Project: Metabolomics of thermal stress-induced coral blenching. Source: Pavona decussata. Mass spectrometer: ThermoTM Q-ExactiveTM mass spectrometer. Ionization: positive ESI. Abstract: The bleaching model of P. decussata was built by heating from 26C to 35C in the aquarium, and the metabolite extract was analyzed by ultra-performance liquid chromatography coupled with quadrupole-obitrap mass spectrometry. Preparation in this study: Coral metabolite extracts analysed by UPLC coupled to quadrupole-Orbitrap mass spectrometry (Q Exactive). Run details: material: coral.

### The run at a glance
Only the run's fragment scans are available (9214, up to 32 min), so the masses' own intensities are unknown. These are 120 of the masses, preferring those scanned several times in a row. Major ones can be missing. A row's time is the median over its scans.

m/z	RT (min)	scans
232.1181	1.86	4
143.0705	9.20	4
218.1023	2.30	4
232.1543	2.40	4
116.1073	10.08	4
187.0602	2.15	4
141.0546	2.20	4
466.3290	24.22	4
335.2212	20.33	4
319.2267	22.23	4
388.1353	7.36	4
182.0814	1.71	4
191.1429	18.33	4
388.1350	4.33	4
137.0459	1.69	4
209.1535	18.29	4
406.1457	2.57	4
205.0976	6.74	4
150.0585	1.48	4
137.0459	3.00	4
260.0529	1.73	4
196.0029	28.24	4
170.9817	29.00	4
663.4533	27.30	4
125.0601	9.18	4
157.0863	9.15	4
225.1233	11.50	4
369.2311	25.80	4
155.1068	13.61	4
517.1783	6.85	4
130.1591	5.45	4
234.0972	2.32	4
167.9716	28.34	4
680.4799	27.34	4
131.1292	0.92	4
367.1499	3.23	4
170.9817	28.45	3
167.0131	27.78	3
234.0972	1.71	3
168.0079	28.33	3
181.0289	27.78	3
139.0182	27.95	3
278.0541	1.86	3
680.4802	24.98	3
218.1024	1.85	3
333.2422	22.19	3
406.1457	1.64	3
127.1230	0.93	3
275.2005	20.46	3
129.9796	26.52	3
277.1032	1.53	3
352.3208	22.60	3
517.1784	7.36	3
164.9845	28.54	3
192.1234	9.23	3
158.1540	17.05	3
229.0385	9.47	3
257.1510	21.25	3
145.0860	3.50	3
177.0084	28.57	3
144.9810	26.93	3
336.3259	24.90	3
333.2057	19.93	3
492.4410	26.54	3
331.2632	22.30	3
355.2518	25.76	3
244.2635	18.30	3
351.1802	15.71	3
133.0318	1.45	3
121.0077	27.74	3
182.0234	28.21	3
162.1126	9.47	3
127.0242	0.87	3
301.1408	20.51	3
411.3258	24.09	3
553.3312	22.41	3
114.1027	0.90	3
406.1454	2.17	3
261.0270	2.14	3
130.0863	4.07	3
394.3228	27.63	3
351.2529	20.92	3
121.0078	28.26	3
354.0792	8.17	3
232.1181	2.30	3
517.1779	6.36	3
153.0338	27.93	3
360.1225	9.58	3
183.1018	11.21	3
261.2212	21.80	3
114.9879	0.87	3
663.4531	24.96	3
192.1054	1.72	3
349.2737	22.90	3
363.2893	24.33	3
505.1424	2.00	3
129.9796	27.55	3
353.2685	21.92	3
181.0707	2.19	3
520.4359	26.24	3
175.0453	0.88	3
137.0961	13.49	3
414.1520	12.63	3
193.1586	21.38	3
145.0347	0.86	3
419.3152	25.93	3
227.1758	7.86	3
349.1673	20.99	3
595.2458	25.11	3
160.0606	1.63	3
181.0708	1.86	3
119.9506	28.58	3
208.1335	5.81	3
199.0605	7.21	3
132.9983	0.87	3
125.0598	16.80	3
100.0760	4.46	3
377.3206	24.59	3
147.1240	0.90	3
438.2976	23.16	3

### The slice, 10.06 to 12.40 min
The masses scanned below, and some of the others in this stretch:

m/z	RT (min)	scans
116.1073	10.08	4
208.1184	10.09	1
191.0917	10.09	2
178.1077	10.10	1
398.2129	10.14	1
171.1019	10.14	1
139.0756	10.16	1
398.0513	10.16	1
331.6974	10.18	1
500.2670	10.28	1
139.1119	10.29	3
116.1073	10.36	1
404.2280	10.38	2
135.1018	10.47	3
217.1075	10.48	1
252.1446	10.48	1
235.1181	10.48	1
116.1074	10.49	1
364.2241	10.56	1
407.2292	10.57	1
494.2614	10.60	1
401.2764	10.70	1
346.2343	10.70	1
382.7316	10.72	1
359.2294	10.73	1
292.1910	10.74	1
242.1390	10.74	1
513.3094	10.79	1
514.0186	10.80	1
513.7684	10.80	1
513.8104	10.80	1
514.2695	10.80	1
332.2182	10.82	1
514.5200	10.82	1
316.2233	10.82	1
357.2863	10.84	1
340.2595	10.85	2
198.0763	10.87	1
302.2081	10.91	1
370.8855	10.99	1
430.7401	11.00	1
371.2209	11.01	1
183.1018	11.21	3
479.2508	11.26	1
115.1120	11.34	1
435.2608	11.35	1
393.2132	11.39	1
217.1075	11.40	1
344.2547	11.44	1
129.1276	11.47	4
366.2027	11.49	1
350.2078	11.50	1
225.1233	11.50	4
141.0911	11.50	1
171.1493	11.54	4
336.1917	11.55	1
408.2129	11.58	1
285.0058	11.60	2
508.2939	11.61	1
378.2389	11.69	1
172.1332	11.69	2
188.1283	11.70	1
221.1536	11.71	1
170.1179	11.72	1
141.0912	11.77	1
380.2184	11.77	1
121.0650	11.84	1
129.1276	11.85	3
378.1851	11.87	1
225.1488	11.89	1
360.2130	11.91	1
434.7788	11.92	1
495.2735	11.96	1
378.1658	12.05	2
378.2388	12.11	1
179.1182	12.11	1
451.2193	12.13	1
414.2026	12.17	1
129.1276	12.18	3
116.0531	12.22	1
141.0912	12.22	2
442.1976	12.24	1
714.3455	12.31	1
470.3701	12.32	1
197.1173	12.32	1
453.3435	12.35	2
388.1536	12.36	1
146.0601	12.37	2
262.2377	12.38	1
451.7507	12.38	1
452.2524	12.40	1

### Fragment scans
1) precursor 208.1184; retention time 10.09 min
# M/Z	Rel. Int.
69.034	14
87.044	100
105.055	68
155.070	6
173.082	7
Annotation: Ion C8H18NO5+, likely [M+NH4]+ of C8H14O5; structure open.
Possible structures for C8H14O5 [M+NH4]+ (probability): CC(O)CC(=O)OC(C)CC(=O)O: 0.18 | 4-hydroxybutanoyl 3-hydroxybutanoate, CC(O)CC(=O)OC(=O)CCCO: 0.03 | other: 0.79

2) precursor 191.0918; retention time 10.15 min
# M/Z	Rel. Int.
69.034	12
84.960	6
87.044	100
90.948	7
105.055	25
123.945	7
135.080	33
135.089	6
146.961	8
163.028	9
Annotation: Comes out with scan 1, and the two masses fit one molecule, C8H14O5, as [M+NH4]+ there and [M+H]+ here. That would make the ion C8H15O5+.

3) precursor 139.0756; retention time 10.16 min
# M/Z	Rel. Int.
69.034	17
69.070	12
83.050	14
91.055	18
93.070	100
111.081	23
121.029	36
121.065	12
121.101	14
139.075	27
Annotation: Composition C8H11O2+; not identified further.

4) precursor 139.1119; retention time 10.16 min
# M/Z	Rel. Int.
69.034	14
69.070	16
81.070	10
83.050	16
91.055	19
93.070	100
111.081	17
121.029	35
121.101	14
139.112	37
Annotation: Composition C9H15O+; not identified further.

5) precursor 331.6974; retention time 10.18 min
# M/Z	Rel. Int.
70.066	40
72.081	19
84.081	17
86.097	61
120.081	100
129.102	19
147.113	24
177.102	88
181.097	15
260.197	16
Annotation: By mass alone: 120.081 C8H10N+, 86.097 C5H12N+, 84.081 C5H10N+, 72.081 C4H10N+, 70.066 C4H8N+. Possible markers: 120.081 (phenylalanine immonium), 86.097 (leucine or isoleucine immonium), 84.081 (lysine or pipecolate immonium).

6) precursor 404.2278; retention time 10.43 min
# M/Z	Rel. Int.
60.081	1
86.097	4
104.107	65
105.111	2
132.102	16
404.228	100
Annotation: The ion is best explained as C19H34NO8+.

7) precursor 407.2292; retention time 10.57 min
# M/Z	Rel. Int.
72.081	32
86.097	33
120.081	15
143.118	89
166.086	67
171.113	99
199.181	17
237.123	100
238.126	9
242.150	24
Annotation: Ion C20H31N4O5+, likely [M+H]+ of C20H30N4O5; structure open. Class: Polypeptides.

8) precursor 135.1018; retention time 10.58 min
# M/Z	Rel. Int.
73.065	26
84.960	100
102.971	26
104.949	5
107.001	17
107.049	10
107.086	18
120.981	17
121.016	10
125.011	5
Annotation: Composition C6H15O3+; not identified further. Some main peaks are unassigned, so the spectrum may be mixed.

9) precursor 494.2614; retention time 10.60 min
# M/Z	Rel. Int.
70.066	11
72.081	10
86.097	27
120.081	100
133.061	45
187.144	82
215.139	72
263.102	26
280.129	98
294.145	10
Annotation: Ion C23H36N5O7+, likely [M+H]+ of C23H35N5O7; structure open. Class: Polypeptides.

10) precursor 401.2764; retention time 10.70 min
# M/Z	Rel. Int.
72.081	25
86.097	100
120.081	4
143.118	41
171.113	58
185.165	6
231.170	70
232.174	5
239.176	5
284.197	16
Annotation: Ion C19H37N4O5+, likely [M+H]+ of C19H36N4O5; structure open.

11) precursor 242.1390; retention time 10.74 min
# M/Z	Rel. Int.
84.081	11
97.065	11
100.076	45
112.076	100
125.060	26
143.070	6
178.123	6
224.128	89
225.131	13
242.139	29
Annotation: Ion C12H20NO4+, likely [M+H]+ of C12H19NO4; structure open.

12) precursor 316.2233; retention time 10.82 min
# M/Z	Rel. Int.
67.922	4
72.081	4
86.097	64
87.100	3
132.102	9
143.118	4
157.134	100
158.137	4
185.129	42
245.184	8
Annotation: Ion C15H30N3O4+, likely [M+H]+ of C15H29N3O4; structure open.
Possible structures for C15H29N3O4 [M+H]+ (probability): Ala-Ile-Ile, CCC(C)C(NC(=O)C(NC(=O)C(C)N)C(C)CC)C(=O)O: 0.08 | Ala-Ile-Leu, CCC(C)C(NC(=O)C(C)N)C(=O)NC(CC(C)C)C(=O)O: 0.06 | Ala-Leu-Ile, CCC(C)C(NC(=O)C(CC(C)C)NC(=O)C(C)N)C(=O)O: 0.05 | Ala-Leu-Leu, CC(C)CC(NC(=O)C(CC(C)C)NC(=O)C(C)N)C(=O)O: 0.03 | other: 0.78

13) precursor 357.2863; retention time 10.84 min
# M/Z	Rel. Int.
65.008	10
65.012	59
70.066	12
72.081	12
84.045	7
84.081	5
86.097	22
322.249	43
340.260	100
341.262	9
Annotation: Composition C18H37N4O3+; not identified further.
Possible structures for C18H33N3O3 [M+NH4]+ (probability): O=C1CCCCCNC(=O)CCCCCNC(=O)CCCCCN1: 0.10 | 3,6,9-tris(2-methylpropyl)-1,4,7-triazonane-2,5,8-trione, CC(C)CC1NC(=O)C(CC(C)C)NC(=O)C(CC(C)C)NC1=O (in silico): 0.07 | other: 0.83

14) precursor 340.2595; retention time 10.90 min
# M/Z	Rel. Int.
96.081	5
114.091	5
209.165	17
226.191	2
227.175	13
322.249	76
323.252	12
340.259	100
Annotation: Composition C18H34N3O3+; not identified further. Class: Lactams.

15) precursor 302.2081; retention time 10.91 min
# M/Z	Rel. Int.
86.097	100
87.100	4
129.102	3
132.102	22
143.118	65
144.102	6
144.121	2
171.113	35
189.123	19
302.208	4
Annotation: Ion C14H28N3O4+, likely [M+H]+ of C14H27N3O4; structure open.
Possible structures for C14H27N3O4 [M+H]+ (probability): Gly-Ile-Ile, CCC(C)C(NC(=O)C(NC(=O)CN)C(C)CC)C(=O)O: 0.17 | Gly-Leu-Ile, CCC(C)C(NC(=O)C(CC(C)C)NC(=O)CN)C(=O)O: 0.05 | Gly-Ile-Leu, CCC(C)C(NC(=O)CN)C(=O)NC(CC(C)C)C(=O)O: 0.04 | other: 0.74

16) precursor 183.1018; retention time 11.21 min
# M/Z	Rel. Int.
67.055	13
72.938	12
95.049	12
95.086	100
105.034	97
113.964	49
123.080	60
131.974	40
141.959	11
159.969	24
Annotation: Composition C10H15O3+; not identified further.
Possible structures for C10H14O3 [M+H]+ (probability): 3-oxaspiro[5.5]undecane-2,4-dione, O=C1CC2(CCCCC2)CC(=O)O1: 0.24 | other: 0.76

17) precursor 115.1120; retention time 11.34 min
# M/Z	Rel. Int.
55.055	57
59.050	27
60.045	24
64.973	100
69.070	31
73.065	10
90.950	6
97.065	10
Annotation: Neutral losses: C2H6O to 69.070, C4H8 to 59.050. Ion C7H15O+, likely [M+H]+ of C7H14O; structure open.

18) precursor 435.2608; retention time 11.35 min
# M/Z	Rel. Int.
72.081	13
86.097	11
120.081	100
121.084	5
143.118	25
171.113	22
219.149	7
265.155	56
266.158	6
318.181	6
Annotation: Ion C22H35N4O5+, likely [M+H]+ of C22H34N4O5; structure open. Class: Polypeptides.

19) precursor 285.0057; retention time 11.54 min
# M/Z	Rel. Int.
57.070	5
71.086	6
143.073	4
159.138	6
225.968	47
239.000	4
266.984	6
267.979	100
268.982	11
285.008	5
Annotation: Neutral losses: NH3 to 267.979. By mass alone: 71.086 C5H11+, 57.070 C4H9+.

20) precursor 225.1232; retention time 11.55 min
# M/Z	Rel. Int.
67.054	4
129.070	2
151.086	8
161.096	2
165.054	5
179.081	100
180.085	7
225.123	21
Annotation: Ion C11H17N2O3+, likely [M+H]+ of C11H16N2O3; structure open.

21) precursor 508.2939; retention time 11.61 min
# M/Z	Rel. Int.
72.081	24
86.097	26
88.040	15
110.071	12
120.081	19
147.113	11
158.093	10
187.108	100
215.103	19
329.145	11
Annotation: By mass alone: 120.081 C8H10N+, 110.071 C5H8N3+, 88.040 C3H6NO2+, 86.097 C5H12N+, 72.081 C4H10N+. Possible markers: 120.081 (phenylalanine immonium), 86.097 (leucine or isoleucine immonium).

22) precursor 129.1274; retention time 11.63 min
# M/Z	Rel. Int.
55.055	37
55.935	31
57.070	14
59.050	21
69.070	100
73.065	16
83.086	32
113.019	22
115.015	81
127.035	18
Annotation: Ion C8H17O+, likely [M+H]+ of C8H16O; structure open.
Possible structures for C8H16O [M+H]+ (probability): 1-Octen-3-ol, C=CC(O)CCCCC: 0.44 | other: 0.56

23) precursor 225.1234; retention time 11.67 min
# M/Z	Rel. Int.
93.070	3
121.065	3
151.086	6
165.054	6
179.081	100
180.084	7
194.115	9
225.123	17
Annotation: Ion C11H17N2O3+, likely [M+H]+ of C11H16N2O3; structure open.

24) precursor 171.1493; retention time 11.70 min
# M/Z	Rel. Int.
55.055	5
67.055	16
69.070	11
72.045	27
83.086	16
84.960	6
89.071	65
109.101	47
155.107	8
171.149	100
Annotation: Ion C9H19N2O+, likely [M+H]+ of C9H18N2O; structure open.

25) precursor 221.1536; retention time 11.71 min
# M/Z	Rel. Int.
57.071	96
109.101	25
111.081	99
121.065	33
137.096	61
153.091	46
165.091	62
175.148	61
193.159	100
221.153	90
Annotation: Composition C14H21O2+; not identified further.

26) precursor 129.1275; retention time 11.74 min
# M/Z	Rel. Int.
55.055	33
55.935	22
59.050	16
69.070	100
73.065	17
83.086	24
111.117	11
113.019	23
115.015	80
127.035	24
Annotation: Ion C8H17O+, likely [M+H]+ of C8H16O; structure open.
Possible structures for C8H16O [M+H]+ (probability): 1-Octen-3-ol, C=CC(O)CCCCC: 0.44 | other: 0.56

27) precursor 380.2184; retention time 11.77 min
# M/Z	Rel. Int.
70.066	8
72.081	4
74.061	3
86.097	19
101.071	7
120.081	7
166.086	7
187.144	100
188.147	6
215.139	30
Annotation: Ion C19H30N3O5+, likely [M+H]+ of C19H29N3O5; structure open. Class: Polypeptides.
Possible structures for C19H29N3O5 [M+H]+ (probability): Thr-Ile-Phe, CCC(C)C(NC(=O)C(N)C(C)O)C(=O)NC(Cc1ccccc1)C(=O)O: 0.44 | Thr-Leu-Phe, CC(C)CC(NC(=O)C(N)C(C)O)C(=O)NC(Cc1ccccc1)C(=O)O: 0.07 | other: 0.49

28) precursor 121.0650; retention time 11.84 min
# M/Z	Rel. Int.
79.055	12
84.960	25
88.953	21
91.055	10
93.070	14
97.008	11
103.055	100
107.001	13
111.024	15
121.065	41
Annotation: Composition C8H9O+; not identified further.

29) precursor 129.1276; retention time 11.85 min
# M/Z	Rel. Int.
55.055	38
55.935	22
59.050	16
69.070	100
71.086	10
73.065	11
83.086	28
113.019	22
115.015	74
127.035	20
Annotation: Ion C8H17O+, likely [M+H]+ of C8H16O; structure open.
Possible structures for C8H16O [M+H]+ (probability): 1-Octen-3-ol, C=CC(O)CCCCC: 0.44 | other: 0.56

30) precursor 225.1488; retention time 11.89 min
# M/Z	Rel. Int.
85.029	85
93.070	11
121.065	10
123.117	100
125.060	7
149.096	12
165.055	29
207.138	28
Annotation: Composition C13H21O3+; not identified further.

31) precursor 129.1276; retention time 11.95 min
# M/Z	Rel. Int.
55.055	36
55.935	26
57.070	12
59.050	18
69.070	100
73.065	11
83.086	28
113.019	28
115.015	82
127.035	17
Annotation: Ion C8H17O+, likely [M+H]+ of C8H16O; structure open.
Possible structures for C8H16O [M+H]+ (probability): 1-Octen-3-ol, C=CC(O)CCCCC: 0.44 | other: 0.56

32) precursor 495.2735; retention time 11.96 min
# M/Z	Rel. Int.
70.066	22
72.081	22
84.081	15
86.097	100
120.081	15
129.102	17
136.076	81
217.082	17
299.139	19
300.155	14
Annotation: By mass alone: 136.076 C8H10NO+, 129.102 C6H13N2O+, 86.097 C5H12N+, 72.081 C4H10N+, 70.066 C4H8N+. Possible markers: 136.076 (tyrosine immonium), 86.097 (leucine or isoleucine immonium), 70.066 (proline immonium).

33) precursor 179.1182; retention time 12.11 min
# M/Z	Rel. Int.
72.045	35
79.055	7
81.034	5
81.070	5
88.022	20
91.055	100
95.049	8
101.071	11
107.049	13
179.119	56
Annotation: Composition C10H15N2O+; not identified further. Class: Benzene and substituted derivatives.

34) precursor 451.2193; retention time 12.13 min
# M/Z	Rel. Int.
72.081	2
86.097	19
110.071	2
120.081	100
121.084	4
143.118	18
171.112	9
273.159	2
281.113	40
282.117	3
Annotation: Ion C21H31N4O7+, likely [M+H]+ of C21H30N4O7; structure open. Class: Polypeptides.

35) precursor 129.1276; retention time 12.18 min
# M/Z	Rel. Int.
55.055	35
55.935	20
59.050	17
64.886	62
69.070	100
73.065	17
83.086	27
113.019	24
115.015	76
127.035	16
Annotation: Ion C8H17O+, likely [M+H]+ of C8H16O; structure open.
Possible structures for C8H16O [M+H]+ (probability): 1-Octen-3-ol, C=CC(O)CCCCC: 0.44 | other: 0.56

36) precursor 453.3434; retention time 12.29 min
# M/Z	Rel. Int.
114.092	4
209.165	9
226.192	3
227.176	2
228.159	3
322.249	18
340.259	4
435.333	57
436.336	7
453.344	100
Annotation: Neutral losses: H2O to 435.333. [M+H]+ of C24H44N4O4; best candidate, uncertain: O=C1CCCCCNC(=O)CCCCCNC(=O)CCCCCNC(=O)CCCCCN1. Class: Lactams.
Possible structures for C24H44N4O4 [M+H]+ (probability): O=C1CCCCCNC(=O)CCCCCNC(=O)CCCCCNC(=O)CCCCCN1: 0.65 | other: 0.35

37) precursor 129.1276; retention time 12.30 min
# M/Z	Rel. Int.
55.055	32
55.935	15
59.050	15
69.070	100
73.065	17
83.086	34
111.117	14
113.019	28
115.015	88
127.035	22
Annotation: Ion C8H17O+, likely [M+H]+ of C8H16O; structure open.
Possible structures for C8H16O [M+H]+ (probability): 1-Octen-3-ol, C=CC(O)CCCCC: 0.44 | other: 0.56

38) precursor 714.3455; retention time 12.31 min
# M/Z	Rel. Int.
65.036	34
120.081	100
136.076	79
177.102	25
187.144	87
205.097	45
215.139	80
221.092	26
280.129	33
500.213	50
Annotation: Ion C34H48N7O10+, likely [M+H]+ of C34H47N7O10; structure open.

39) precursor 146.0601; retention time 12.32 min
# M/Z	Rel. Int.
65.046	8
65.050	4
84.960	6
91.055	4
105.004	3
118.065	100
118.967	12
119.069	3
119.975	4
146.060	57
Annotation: Composition C9H8NO+; not identified further.

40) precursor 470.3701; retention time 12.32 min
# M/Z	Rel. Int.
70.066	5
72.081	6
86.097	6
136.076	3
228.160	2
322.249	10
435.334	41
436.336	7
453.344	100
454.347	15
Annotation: Comes out with scan 36, and together they fit one molecule, C24H44N4O4, as [M+H]+ there and [M+NH4]+ here. So this ion is probably C24H48N5O4+.
Possible structures for C24H44N4O4 [M+NH4]+ (probability): O=C1CCCCCNC(=O)CCCCCNC(=O)CCCCCNC(=O)CCCCCN1: 0.34 | CC(C)CC1NC(=O)C(CC(C)C)NC(=O)C(CC(C)C)NC(=O)C(CC(C)C)NC1=O: 0.06 | other: 0.60

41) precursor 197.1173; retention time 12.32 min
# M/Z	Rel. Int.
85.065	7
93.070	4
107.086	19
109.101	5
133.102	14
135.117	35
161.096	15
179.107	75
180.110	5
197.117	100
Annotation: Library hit: Loliolide; C11H16O3; [M+H]+; CC1(C)CC(O)CC2(C)OC(=O)C=C12. Class: Organoheterocyclic compounds / Benzofurans.

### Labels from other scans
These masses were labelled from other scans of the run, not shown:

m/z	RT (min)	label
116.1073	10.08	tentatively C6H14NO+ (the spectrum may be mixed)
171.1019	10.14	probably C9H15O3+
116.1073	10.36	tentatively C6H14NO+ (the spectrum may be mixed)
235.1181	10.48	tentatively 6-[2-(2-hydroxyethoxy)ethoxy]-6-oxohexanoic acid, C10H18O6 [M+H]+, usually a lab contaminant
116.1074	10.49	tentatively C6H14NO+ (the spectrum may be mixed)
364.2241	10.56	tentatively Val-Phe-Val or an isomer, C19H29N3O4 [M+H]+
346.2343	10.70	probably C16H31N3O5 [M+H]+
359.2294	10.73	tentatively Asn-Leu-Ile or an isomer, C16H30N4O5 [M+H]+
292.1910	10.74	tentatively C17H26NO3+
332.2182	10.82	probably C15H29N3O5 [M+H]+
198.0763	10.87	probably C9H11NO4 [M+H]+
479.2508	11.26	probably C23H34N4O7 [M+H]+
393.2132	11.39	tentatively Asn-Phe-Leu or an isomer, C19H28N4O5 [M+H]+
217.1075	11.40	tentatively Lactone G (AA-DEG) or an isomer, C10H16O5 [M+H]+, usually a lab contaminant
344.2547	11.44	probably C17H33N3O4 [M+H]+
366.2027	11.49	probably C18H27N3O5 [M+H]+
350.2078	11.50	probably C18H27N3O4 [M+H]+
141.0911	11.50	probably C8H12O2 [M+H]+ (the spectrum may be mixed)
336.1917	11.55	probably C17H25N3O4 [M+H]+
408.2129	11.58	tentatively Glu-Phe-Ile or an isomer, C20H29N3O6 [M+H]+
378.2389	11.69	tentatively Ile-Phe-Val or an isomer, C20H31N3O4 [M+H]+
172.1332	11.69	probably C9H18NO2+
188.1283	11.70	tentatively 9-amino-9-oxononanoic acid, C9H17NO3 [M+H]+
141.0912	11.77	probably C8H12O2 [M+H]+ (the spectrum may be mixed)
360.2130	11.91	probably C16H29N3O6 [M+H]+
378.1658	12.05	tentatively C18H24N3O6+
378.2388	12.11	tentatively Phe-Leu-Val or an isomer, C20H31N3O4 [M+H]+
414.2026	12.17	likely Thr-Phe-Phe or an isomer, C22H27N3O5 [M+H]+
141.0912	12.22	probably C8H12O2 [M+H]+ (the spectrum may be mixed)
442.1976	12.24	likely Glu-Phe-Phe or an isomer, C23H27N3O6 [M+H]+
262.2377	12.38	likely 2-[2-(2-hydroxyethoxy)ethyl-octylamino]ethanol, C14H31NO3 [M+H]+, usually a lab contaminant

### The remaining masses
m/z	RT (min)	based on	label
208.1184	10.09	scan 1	probably C8H14O5 [M+NH4]+
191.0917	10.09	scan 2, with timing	probably [M+H]+ of the molecule that gives 208.1184 (C8H14O5)
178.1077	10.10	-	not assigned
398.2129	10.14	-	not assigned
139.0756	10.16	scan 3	C8H11O2+
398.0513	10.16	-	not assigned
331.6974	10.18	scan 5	not assigned
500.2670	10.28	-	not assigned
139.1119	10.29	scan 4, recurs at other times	C9H15O+ (perhaps background, or a peak's tail)
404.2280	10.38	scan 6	C19H34NO8+
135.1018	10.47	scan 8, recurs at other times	probably C6H15O3+ (the spectrum may be mixed) (perhaps background, or a peak's tail)
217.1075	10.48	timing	probably [M+H-H2O]+ of the molecule that gives 235.1181 (C10H18O6), usually a lab contaminant
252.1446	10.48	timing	probably [M+NH4]+ of the molecule that gives 235.1181 (C10H18O6), usually a lab contaminant
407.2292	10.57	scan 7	probably C20H30N4O5 [M+H]+
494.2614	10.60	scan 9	probably C23H35N5O7 [M+H]+
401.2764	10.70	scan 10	probably C19H36N4O5 [M+H]+
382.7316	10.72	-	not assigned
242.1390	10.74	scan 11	probably C12H19NO4 [M+H]+
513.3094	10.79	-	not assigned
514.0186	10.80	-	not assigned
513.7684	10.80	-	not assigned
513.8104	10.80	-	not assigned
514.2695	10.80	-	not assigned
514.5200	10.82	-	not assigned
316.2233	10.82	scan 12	probably C15H29N3O4 [M+H]+
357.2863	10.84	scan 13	C18H37N4O3+
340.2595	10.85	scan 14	C18H34N3O3+
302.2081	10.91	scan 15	probably C14H27N3O4 [M+H]+
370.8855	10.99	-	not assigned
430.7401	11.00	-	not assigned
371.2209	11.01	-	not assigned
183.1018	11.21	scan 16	C10H15O3+
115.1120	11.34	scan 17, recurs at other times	probably C7H14O [M+H]+ (perhaps background, or a peak's tail)
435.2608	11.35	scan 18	probably C22H34N4O5 [M+H]+
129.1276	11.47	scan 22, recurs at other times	probably C8H16O [M+H]+ (perhaps background, or a peak's tail)
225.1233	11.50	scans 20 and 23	probably C11H16N2O3 [M+H]+
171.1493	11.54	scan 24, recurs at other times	probably C9H18N2O [M+H]+ (perhaps background, or a peak's tail)
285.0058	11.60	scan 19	not assigned
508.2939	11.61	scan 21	not assigned
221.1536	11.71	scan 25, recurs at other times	C14H21O2+ (perhaps background, or a peak's tail)
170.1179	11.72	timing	probably [M+H-H2O]+ of the molecule that gives 188.1283 (tentatively 9-amino-9-oxononanoic acid)
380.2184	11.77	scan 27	probably C19H29N3O5 [M+H]+
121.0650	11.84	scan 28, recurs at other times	C8H9O+ (perhaps background, or a peak's tail)
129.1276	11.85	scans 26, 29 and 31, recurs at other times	probably C8H16O [M+H]+ (perhaps background, or a peak's tail)
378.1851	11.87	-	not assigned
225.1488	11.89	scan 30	C13H21O3+
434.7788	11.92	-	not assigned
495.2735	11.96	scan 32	not assigned
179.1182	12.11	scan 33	C10H15N2O+
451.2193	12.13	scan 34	probably C21H30N4O7 [M+H]+
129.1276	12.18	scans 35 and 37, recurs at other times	probably C8H16O [M+H]+ (perhaps background, or a peak's tail)
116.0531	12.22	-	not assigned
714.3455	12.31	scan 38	probably C34H47N7O10 [M+H]+
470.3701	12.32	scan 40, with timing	probably [M+NH4]+ of the molecule that gives 453.3435 (tentatively O=C1CCCCCNC(=O)CCCCCNC(=O)CCCCCNC(=O)CCCCCN1), usually a lab contaminant
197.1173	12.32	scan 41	putatively Loliolide, C11H16O3 [M+H]+
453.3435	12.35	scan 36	tentatively O=C1CCCCCNC(=O)CCCCCNC(=O)CCCCCNC(=O)CCCCCN1, C24H44N4O4 [M+H]+, usually a lab contaminant
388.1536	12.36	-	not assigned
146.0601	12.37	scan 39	C9H8NO+
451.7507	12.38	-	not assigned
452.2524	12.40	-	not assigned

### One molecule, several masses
- At 10.09 min, 2 masses probably come from one molecule, C8H14O5: 208.1184 [M+NH4]+ and 191.0917 [M+H]+.
- At 10.48 min, 3 masses probably come from one molecule, tentatively 6-[2-(2-hydroxyethoxy)ethoxy]-6-oxohexanoic acid (C10H18O6), usually a lab contaminant: 235.1181 [M+H]+, 252.1446 [M+NH4]+ and 217.1075 [M+H-H2O]+.
- At 11.70 min, 2 masses probably come from one molecule, tentatively 9-amino-9-oxononanoic acid (C9H17NO3): 188.1283 [M+H]+ and 170.1179 [M+H-H2O]+.
- At 12.35 min, 2 masses probably come from one molecule, tentatively O=C1CCCCCNC(=O)CCCCCNC(=O)CCCCCNC(=O)CCCCCN1 (C24H44N4O4), usually a lab contaminant: 453.3435 [M+H]+ and 470.3701 [M+NH4]+.